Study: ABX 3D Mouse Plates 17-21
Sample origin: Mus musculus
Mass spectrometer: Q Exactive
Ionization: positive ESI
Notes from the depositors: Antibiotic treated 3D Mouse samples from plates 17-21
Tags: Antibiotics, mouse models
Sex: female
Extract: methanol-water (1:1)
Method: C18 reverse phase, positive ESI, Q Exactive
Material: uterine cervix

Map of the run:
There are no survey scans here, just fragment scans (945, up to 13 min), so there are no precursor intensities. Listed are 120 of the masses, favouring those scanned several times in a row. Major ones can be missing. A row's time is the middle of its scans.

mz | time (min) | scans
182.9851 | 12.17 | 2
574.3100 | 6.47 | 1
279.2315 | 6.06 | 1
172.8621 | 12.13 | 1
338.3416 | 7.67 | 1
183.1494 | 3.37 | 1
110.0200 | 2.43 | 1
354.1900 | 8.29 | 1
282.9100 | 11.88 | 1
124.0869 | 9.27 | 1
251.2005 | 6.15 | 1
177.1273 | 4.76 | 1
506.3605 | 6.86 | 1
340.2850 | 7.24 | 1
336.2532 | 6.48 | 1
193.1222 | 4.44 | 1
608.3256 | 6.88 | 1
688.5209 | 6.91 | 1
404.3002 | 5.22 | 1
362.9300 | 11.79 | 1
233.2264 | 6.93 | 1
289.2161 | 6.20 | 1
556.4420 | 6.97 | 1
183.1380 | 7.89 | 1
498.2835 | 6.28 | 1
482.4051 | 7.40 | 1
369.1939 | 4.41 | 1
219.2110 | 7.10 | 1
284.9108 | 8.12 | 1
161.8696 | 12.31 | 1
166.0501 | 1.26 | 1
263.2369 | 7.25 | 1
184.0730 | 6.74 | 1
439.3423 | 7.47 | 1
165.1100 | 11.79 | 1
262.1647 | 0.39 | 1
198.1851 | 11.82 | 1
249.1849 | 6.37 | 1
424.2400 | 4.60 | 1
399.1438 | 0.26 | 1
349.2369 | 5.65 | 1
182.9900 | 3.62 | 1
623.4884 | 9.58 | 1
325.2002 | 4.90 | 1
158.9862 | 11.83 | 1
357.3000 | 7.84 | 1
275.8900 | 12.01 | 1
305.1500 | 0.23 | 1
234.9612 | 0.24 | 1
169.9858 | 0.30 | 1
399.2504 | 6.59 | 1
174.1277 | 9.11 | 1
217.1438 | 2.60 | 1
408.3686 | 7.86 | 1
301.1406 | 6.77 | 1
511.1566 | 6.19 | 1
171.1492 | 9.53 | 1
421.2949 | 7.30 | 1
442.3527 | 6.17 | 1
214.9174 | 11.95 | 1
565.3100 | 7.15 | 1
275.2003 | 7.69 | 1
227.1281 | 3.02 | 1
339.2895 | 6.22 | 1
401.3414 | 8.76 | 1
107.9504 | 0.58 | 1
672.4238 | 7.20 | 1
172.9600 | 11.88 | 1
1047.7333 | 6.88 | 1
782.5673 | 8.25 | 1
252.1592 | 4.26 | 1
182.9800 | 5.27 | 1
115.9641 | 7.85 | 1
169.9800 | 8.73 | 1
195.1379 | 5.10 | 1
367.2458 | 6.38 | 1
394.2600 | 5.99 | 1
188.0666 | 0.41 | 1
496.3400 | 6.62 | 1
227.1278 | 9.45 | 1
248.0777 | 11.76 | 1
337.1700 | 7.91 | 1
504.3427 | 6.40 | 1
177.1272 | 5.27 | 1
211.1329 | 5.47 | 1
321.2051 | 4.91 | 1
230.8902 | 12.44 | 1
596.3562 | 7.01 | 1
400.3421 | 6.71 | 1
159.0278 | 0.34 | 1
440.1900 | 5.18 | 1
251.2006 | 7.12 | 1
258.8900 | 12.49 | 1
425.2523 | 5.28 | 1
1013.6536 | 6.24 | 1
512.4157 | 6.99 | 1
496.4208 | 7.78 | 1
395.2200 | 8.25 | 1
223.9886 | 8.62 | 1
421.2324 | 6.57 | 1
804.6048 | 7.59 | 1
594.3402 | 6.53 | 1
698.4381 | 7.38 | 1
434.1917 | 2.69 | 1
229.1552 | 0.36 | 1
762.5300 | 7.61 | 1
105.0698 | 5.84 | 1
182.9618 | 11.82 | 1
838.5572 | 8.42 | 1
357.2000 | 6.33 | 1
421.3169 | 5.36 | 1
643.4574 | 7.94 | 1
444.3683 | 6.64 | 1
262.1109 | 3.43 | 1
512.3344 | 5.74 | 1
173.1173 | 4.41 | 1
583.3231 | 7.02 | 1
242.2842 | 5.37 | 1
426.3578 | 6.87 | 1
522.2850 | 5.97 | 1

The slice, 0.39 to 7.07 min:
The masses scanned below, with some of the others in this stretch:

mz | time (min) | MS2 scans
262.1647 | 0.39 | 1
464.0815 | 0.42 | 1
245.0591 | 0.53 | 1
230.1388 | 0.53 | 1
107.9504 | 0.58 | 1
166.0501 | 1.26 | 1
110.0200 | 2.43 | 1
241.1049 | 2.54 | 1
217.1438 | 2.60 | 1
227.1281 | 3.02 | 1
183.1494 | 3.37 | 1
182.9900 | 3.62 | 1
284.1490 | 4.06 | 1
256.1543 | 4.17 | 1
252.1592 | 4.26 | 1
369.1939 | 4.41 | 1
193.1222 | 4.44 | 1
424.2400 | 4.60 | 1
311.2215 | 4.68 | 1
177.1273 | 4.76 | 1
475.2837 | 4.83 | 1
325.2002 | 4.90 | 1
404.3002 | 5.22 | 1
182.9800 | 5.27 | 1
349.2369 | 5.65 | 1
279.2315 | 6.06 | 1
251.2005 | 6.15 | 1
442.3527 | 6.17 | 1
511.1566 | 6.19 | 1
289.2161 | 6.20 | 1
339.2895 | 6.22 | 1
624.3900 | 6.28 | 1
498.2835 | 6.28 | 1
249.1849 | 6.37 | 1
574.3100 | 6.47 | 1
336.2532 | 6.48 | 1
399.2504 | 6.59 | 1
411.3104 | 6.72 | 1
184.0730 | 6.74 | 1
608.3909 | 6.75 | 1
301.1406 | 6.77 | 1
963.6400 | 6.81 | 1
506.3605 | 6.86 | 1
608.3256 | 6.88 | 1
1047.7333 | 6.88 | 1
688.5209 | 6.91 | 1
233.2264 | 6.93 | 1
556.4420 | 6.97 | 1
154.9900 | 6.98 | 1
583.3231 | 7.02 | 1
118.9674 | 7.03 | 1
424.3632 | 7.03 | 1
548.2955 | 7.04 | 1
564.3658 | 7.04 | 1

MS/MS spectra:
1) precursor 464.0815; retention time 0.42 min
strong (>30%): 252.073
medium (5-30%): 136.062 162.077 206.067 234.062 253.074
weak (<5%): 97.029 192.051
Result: 2-[[9-[(2S,3S,4R,5R)-3,4-dihydroxy-5-(phosphonooxymethyl)oxolan-2-yl]purin-6-yl]amino]butanedioic acid, C14H18N5O11P, [M+H]+, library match (level 2). SMILES O=C(O)CC(Nc1ncnc2c1ncn2C1OC(COP(=O)(O)O)C(O)C1O)C(=O)O A positional isomer or stereoisomer could give the same spectrum. Belongs to Nucleosides, nucleotides, and analogues / Purine nucleotides.
Peaks:
- 97.029 C5H5O2+
- 136.062 C5H6N5+ protonated adenine
- 192.051 C7H6N5O2+
- 206.067 C8H8N5O2+
- 234.062 C9H8N5O3+
- 252.073 C9H10N5O4+ (piece *n1cnc2c(NC(CC(=O)O)C(=O)O)ncnc21)

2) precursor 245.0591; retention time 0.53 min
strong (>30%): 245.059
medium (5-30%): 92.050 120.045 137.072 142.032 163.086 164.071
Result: Ion C9H13N2O4S+, likely [M+H]+ of C9H12N2O4S; structure open. (p = 0.96).
Peaks:
- 92.050 C6H6N+
- 120.045 C7H6NO+
- 142.032 C6H8NOS+
- 163.086 C9H11N2O+ (loss of H2O3S)
- 164.071 C9H10NO2+ (loss of H3NO2S)
- 245.059 C9H13N2O4S+ (precursor)

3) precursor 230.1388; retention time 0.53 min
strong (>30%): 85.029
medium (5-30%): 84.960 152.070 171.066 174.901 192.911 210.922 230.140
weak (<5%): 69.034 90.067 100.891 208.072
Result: Best ion formula, uncertain: C11H20NO4+. (p = 0.53).
Peaks:
- 85.029 C4H5O2+
- 152.070 C8H10NO2+
- 171.066 C8H11O4+ (loss of C3H9N)
- 230.140 C11H20NO4+ (precursor)

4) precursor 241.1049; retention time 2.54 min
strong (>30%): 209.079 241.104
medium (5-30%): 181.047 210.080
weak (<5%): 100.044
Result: The ion is C10H18NaO5+. (p = 0.91).
Peaks:
- 181.047 C7H10NaO4+ (loss of C3H8O)
- 209.079 C9H14NaO4+ (loss of CH4O)
- 241.104 C10H18NaO5+ (precursor)

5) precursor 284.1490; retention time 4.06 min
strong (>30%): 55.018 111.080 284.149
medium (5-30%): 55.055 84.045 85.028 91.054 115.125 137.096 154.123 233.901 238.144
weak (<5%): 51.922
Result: Best ion formula, uncertain: C14H22NO5+. (p = 0.74).
Peaks:
- 55.018 C3H3O+
- 55.055 C4H7+
- 84.045 C4H6NO+
- 85.028 C4H5O2+
- 91.054 C7H7+
- 111.080 C7H11O+
- 137.096 C9H13O+
- 154.123 C9H16NO+
- 238.144 C13H20NO3+ (loss of CH2O2)
- 284.149 C14H22NO5+ (precursor)

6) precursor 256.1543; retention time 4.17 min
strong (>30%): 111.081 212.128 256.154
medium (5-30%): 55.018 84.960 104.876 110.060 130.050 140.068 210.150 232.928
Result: Best ion formula, uncertain: C13H22NO4+. (p = 0.90).
Peaks:
- 55.018 C3H3O+
- 110.060 C6H8NO+
- 111.081 C7H11O+
- 130.050 C5H8NO3+
- 210.150 C12H20NO2+ (loss of CH2O2)
- 212.128 C11H18NO3+ (loss of C2H4O)
- 256.154 C13H22NO4+ (precursor)

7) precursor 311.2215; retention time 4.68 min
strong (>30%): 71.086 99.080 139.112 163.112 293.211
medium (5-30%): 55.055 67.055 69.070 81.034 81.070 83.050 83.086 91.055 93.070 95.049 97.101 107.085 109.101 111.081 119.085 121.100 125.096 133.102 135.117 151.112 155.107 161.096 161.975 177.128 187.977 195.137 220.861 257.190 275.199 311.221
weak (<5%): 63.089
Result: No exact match. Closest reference: FA 18:3;O ([M+H]+ 295.2268), shifted by +15.9949 (+O). Formula C18H30O4, [M+H]+. The link is tentative.
Peaks:
- 55.055 C4H7+
- 67.055 C5H7+
- 69.070 C5H9+
- 71.086 C5H11+
- 81.034 C5H5O+
- 81.070 C6H9+
- 83.050 C5H7O+
- 83.086 C6H11+
- 91.055 C7H7+
- 93.070 C7H9+
- 95.049 C6H7O+
- 97.101 C7H13+
- 99.080 C6H11O+
- 107.085 C8H11+
- 109.101 C8H13+
- 111.081 C7H11O+
- 119.085 C9H11+
- 121.100 C9H13+
- 125.096 C8H13O+
- 133.102 C10H13+
- 135.117 C10H15+
- 139.112 C9H15O+
- 151.112 C10H15O+
- 161.096 C11H13O+
- 163.112 C11H15O+
- 177.128 C12H17O+
- 293.211 C18H29O3+ (loss of H2O)
- 311.221 C18H31O4+ (precursor)

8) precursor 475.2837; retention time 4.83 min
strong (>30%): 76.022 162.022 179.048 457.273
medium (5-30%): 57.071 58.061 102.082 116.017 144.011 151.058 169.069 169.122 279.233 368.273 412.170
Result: The ion is C23H43N2O6S+. (p = 0.93). Class: Carboxylic acids and derivatives.
Structure candidates for C23H42N2O6S [M+H]+, most likely first:
- O=C(O)CCCCCCCCCCCCCCCCC(=O)NC(CS)C(=O)NCC(=O)O (in silico): 0.08
- CCCCCCCCCCCCC=CC(SCC(N)C(=O)NCC(=O)O)C(O)CC(=O)O: 0.05
- other: 0.87
Peaks:
- 57.071 C4H9+
- 76.022 C2H6NS+
- 116.017 C4H6NOS+
- 144.011 C5H6NO2S+
- 151.058 C9H11S+
- 162.022 C5H8NO3S+
- 169.069 C9H13OS+
- 169.122 C10H17O2+
- 457.273 C23H41N2O5S+ (loss of H2O)

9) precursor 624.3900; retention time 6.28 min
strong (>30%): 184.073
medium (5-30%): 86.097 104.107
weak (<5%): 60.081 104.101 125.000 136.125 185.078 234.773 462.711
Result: The ion is C30H59NO10P+. (p = 0.99). Class: Glycerophospholipids.
Peaks:
- 86.097 C5H12N+
- 104.107 C5H14NO+
- 184.073 C5H15NO4P+

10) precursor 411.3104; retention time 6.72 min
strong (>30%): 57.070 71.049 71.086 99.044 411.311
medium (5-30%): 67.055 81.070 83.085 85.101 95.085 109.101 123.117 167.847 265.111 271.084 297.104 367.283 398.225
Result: Best ion formula, uncertain: C24H43O5+.
Peaks:
- 57.070 C4H9+
- 67.055 C5H7+
- 71.049 C4H7O+
- 71.086 C5H11+
- 81.070 C6H9+
- 83.085 C6H11+
- 85.101 C6H13+
- 95.085 C7H11+
- 99.044 C5H7O2+
- 109.101 C8H13+
- 123.117 C9H15+
- 367.283 C22H39O4+ (loss of C2H4O)
- 411.311 C24H43O5+ (precursor)

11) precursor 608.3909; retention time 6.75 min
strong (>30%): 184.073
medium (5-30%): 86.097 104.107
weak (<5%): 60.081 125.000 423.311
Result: Ion C30H59NO9P+, likely [M+H]+ of C30H58NO9P; structure open. (p = 0.93). Class: Glycerophospholipids.
Peaks:
- 86.097 C5H12N+
- 104.107 C5H14NO+
- 184.073 C5H15NO4P+

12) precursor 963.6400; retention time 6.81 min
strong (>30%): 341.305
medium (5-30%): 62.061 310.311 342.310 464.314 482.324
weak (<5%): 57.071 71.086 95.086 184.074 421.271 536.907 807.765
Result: The ion is C46H97N2O14P2+. (p = 0.96). Class: Glycerophospholipids.
Peaks:
- 62.061 C2H8NO+
- 310.311 C20H40NO+
- 341.305 C21H41O3+
- 482.324 C23H49NO7P+

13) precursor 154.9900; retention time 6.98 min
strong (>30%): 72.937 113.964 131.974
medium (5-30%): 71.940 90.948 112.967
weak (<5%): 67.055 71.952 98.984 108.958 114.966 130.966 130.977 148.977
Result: Reads as inorganic or metal-containing ion. (p = 0.80)

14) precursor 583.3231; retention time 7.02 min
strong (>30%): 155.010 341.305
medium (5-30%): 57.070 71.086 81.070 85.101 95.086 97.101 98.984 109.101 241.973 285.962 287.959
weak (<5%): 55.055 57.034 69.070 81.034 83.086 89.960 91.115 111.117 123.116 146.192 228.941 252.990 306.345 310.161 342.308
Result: Probably LPI 18:0, C27H53O12P, as [M+H-H2O]+. (p = 0.80).
Peaks:
- 57.070 C4H9+
- 69.070 C5H9+
- 71.086 C5H11+
- 81.070 C6H9+
- 85.101 C6H13+
- 95.086 C7H11+
- 97.101 C7H13+
- 98.984 H4O4P+
- 109.101 C8H13+
- 155.010 C3H8O5P+
- 341.305 C21H41O3+

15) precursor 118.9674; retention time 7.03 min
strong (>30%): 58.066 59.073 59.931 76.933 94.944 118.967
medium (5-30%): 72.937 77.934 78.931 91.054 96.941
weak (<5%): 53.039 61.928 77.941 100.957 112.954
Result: Reads as inorganic or metal-containing ion. (p = 0.80)

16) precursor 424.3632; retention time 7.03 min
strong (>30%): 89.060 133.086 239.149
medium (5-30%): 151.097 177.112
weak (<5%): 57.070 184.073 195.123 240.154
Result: Likely Laureth-5, CCCCCCCCCCCCOCCOCCOCCOCCOCCO or a close isomer (C22H46O6, [M+NH4]+). (p = 0.78). Class: Organooxygen compounds.
Structure candidates for C22H46O6 [M+NH4]+, most likely first:
- Laureth-5, CCCCCCCCCCCCOCCOCCOCCOCCOCCO: 0.49
- CCCCCCCCCCC(C)OCCOCCOCCOCCOCCO: 0.17
- CCCCCCCCCC(CC)OCCOCCOCCOCCOCCO: 0.09
- CCCCCCCC(CCCC)OCCOCCOCCOCCOCCO: 0.04
- other: 0.21
Peaks:
- 151.097 C6H15O4+
- 239.149 C10H23O6+

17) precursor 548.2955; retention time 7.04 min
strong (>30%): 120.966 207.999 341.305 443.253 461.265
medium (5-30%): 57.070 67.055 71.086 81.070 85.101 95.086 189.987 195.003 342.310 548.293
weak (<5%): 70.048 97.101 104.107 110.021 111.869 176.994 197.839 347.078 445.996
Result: A weak lead: LPS 18:0, C24H48NO9P, [M+Na]+. (p = 0.53).
Peaks:
- 57.070 C4H9+
- 67.055 C5H7+
- 71.086 C5H11+
- 81.070 C6H9+
- 85.101 C6H13+
- 95.086 C7H11+
- 104.107 C5H14NO+
- 110.021 C3H5NNaO2+
- 189.987 C3H6NNaO5P+
- 195.003 C3H9NaO6P+
- 207.999 C3H8NNaO6P+
- 341.305 C21H41O3+
- 443.253 C21H41NaO6P+
- 548.293 C24H48NNaO9P+ (precursor)

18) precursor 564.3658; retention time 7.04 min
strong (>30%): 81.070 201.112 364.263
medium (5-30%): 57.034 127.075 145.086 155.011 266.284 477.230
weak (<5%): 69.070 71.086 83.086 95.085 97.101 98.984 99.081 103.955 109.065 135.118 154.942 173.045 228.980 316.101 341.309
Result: [M+H]+ of PE 23:1, C28H54NO8P. (p = 0.95).
Peaks:
- 57.034 C3H5O+
- 81.070 C6H9+
- 127.075 C7H11O2+
- 145.086 C7H13O3+
- 155.011 C3H8O5P+
- 201.112 C10H17O4+
- 266.284 C18H36N+
- 364.263 C18H39NO4P+

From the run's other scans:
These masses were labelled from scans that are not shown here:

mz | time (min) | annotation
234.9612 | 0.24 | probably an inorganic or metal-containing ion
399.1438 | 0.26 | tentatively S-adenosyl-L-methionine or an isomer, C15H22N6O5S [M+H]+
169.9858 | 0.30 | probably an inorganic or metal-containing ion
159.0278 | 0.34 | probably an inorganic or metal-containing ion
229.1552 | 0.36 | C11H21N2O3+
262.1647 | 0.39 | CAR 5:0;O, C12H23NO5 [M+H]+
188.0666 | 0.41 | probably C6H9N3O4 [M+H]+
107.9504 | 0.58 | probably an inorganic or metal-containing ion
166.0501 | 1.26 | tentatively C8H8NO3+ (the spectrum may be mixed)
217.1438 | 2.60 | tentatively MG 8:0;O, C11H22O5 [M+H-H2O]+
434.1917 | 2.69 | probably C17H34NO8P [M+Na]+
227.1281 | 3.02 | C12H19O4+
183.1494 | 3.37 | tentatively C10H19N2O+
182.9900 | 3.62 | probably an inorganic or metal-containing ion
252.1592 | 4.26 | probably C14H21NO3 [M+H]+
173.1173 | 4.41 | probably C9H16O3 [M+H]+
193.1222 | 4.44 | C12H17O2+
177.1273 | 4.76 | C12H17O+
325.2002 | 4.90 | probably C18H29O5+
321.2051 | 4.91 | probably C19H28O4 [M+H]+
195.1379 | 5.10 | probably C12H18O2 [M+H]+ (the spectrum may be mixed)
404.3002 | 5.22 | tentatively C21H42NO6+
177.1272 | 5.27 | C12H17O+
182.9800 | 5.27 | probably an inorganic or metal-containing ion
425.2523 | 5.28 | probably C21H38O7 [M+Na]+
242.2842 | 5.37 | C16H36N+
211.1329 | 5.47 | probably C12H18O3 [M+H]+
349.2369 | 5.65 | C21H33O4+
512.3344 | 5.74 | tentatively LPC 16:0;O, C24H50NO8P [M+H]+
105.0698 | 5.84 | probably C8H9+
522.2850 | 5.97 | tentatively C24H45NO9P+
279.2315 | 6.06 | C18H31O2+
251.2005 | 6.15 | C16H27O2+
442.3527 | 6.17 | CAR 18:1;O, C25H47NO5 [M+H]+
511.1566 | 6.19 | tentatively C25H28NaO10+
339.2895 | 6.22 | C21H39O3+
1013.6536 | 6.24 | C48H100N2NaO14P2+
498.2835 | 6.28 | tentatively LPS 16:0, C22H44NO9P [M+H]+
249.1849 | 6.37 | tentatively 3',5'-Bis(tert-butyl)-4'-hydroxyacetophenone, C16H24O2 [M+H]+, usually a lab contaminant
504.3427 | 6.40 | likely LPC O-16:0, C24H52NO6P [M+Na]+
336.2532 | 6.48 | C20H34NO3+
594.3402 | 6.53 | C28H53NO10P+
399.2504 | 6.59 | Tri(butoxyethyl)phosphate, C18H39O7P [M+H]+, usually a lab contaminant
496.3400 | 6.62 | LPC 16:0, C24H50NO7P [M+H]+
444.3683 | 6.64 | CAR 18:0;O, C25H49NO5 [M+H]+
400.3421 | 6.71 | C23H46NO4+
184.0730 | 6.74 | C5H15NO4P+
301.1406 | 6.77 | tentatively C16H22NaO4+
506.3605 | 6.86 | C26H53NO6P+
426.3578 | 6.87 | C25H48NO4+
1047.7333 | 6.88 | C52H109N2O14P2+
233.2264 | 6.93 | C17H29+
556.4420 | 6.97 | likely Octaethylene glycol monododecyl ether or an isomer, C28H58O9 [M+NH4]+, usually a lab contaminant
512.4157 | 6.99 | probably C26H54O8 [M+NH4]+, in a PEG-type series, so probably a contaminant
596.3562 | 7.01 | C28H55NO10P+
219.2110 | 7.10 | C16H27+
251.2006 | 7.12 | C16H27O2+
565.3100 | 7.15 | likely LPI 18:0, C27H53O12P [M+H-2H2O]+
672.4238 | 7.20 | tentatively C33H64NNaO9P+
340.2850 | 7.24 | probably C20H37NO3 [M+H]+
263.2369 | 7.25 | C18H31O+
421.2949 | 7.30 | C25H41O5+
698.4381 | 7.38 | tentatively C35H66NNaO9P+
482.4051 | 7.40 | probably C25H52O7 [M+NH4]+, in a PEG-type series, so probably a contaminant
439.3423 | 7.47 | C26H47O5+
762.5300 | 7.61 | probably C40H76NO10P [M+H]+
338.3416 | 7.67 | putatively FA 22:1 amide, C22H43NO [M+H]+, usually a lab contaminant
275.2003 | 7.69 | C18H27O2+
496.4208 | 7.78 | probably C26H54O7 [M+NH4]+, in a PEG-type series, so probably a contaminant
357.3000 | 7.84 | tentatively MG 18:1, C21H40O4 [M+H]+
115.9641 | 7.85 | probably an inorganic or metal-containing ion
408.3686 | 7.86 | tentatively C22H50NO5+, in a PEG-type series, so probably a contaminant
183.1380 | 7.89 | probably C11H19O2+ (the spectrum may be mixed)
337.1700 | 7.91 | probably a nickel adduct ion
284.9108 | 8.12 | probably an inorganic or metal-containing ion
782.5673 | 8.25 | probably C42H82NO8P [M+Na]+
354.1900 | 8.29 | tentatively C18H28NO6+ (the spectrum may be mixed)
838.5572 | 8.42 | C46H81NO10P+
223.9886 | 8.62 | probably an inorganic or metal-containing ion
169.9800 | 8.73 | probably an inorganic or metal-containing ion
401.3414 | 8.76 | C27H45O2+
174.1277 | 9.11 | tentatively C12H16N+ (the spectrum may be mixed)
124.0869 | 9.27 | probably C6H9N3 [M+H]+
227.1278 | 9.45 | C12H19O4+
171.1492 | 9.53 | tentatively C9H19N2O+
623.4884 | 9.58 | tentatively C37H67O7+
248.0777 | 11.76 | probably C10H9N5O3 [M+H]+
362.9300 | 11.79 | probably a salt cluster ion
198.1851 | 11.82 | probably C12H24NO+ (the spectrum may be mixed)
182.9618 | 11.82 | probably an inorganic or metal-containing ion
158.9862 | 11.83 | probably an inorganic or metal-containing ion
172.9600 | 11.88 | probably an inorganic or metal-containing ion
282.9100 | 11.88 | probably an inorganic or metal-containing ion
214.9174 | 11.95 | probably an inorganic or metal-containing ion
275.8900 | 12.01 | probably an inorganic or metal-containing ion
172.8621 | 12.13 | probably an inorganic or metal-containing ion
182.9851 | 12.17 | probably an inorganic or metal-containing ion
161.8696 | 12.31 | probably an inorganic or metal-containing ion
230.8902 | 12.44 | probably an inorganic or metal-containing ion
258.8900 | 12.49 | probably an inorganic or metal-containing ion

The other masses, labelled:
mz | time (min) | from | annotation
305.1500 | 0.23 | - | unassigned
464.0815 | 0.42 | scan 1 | putatively 2-[[9-[(2S,3S,4R,5R)-3,4-dihydroxy-5-(phosphonooxymethyl)oxolan-2-yl]purin-6-yl]amino]butanedioic acid, C14H18N5O11P [M+H]+
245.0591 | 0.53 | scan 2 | probably C9H12N2O4S [M+H]+
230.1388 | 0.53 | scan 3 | tentatively C11H20NO4+
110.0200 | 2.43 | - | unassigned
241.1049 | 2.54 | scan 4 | C10H18NaO5+
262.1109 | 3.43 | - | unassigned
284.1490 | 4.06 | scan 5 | tentatively C14H22NO5+
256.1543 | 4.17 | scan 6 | tentatively C13H22NO4+
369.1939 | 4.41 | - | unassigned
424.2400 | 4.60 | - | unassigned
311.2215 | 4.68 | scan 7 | probably C18H30O4 [M+H]+
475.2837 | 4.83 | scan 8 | C23H43N2O6S+
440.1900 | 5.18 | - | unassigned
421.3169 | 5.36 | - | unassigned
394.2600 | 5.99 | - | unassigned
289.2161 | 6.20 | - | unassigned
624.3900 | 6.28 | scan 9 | C30H59NO10P+
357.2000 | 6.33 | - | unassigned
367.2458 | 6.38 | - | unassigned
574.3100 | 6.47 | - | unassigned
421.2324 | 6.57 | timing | probably [M+Na]+ of the molecule that gives 399.2504 (Tri(butoxyethyl)phosphate), usually a lab contaminant
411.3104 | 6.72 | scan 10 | tentatively C24H43O5+
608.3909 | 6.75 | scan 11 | probably C30H58NO9P [M+H]+
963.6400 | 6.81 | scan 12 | C46H97N2O14P2+
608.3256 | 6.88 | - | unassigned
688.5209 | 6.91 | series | likely a PEG-type polymer or detergent, in a series with steps of C2H4O
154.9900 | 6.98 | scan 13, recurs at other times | probably an inorganic or metal-containing ion (perhaps background, or a peak's tail)
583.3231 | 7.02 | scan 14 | likely LPI 18:0, C27H53O12P [M+H-H2O]+
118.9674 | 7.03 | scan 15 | probably an inorganic or metal-containing ion
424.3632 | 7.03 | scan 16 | likely Laureth-5 or an isomer, C22H46O6 [M+NH4]+, usually a lab contaminant
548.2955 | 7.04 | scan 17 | tentatively LPS 18:0, C24H48NO9P [M+Na]+
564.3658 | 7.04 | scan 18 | PE 23:1, C28H54NO8P [M+H]+
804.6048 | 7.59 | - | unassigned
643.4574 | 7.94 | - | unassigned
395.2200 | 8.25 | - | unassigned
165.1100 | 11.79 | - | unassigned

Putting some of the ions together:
- At 6.59 min, 2 masses probably come from one molecule, Tri(butoxyethyl)phosphate (C18H39O7P), usually a lab contaminant: 399.2504 [M+H]+ and 421.2324 [M+Na]+.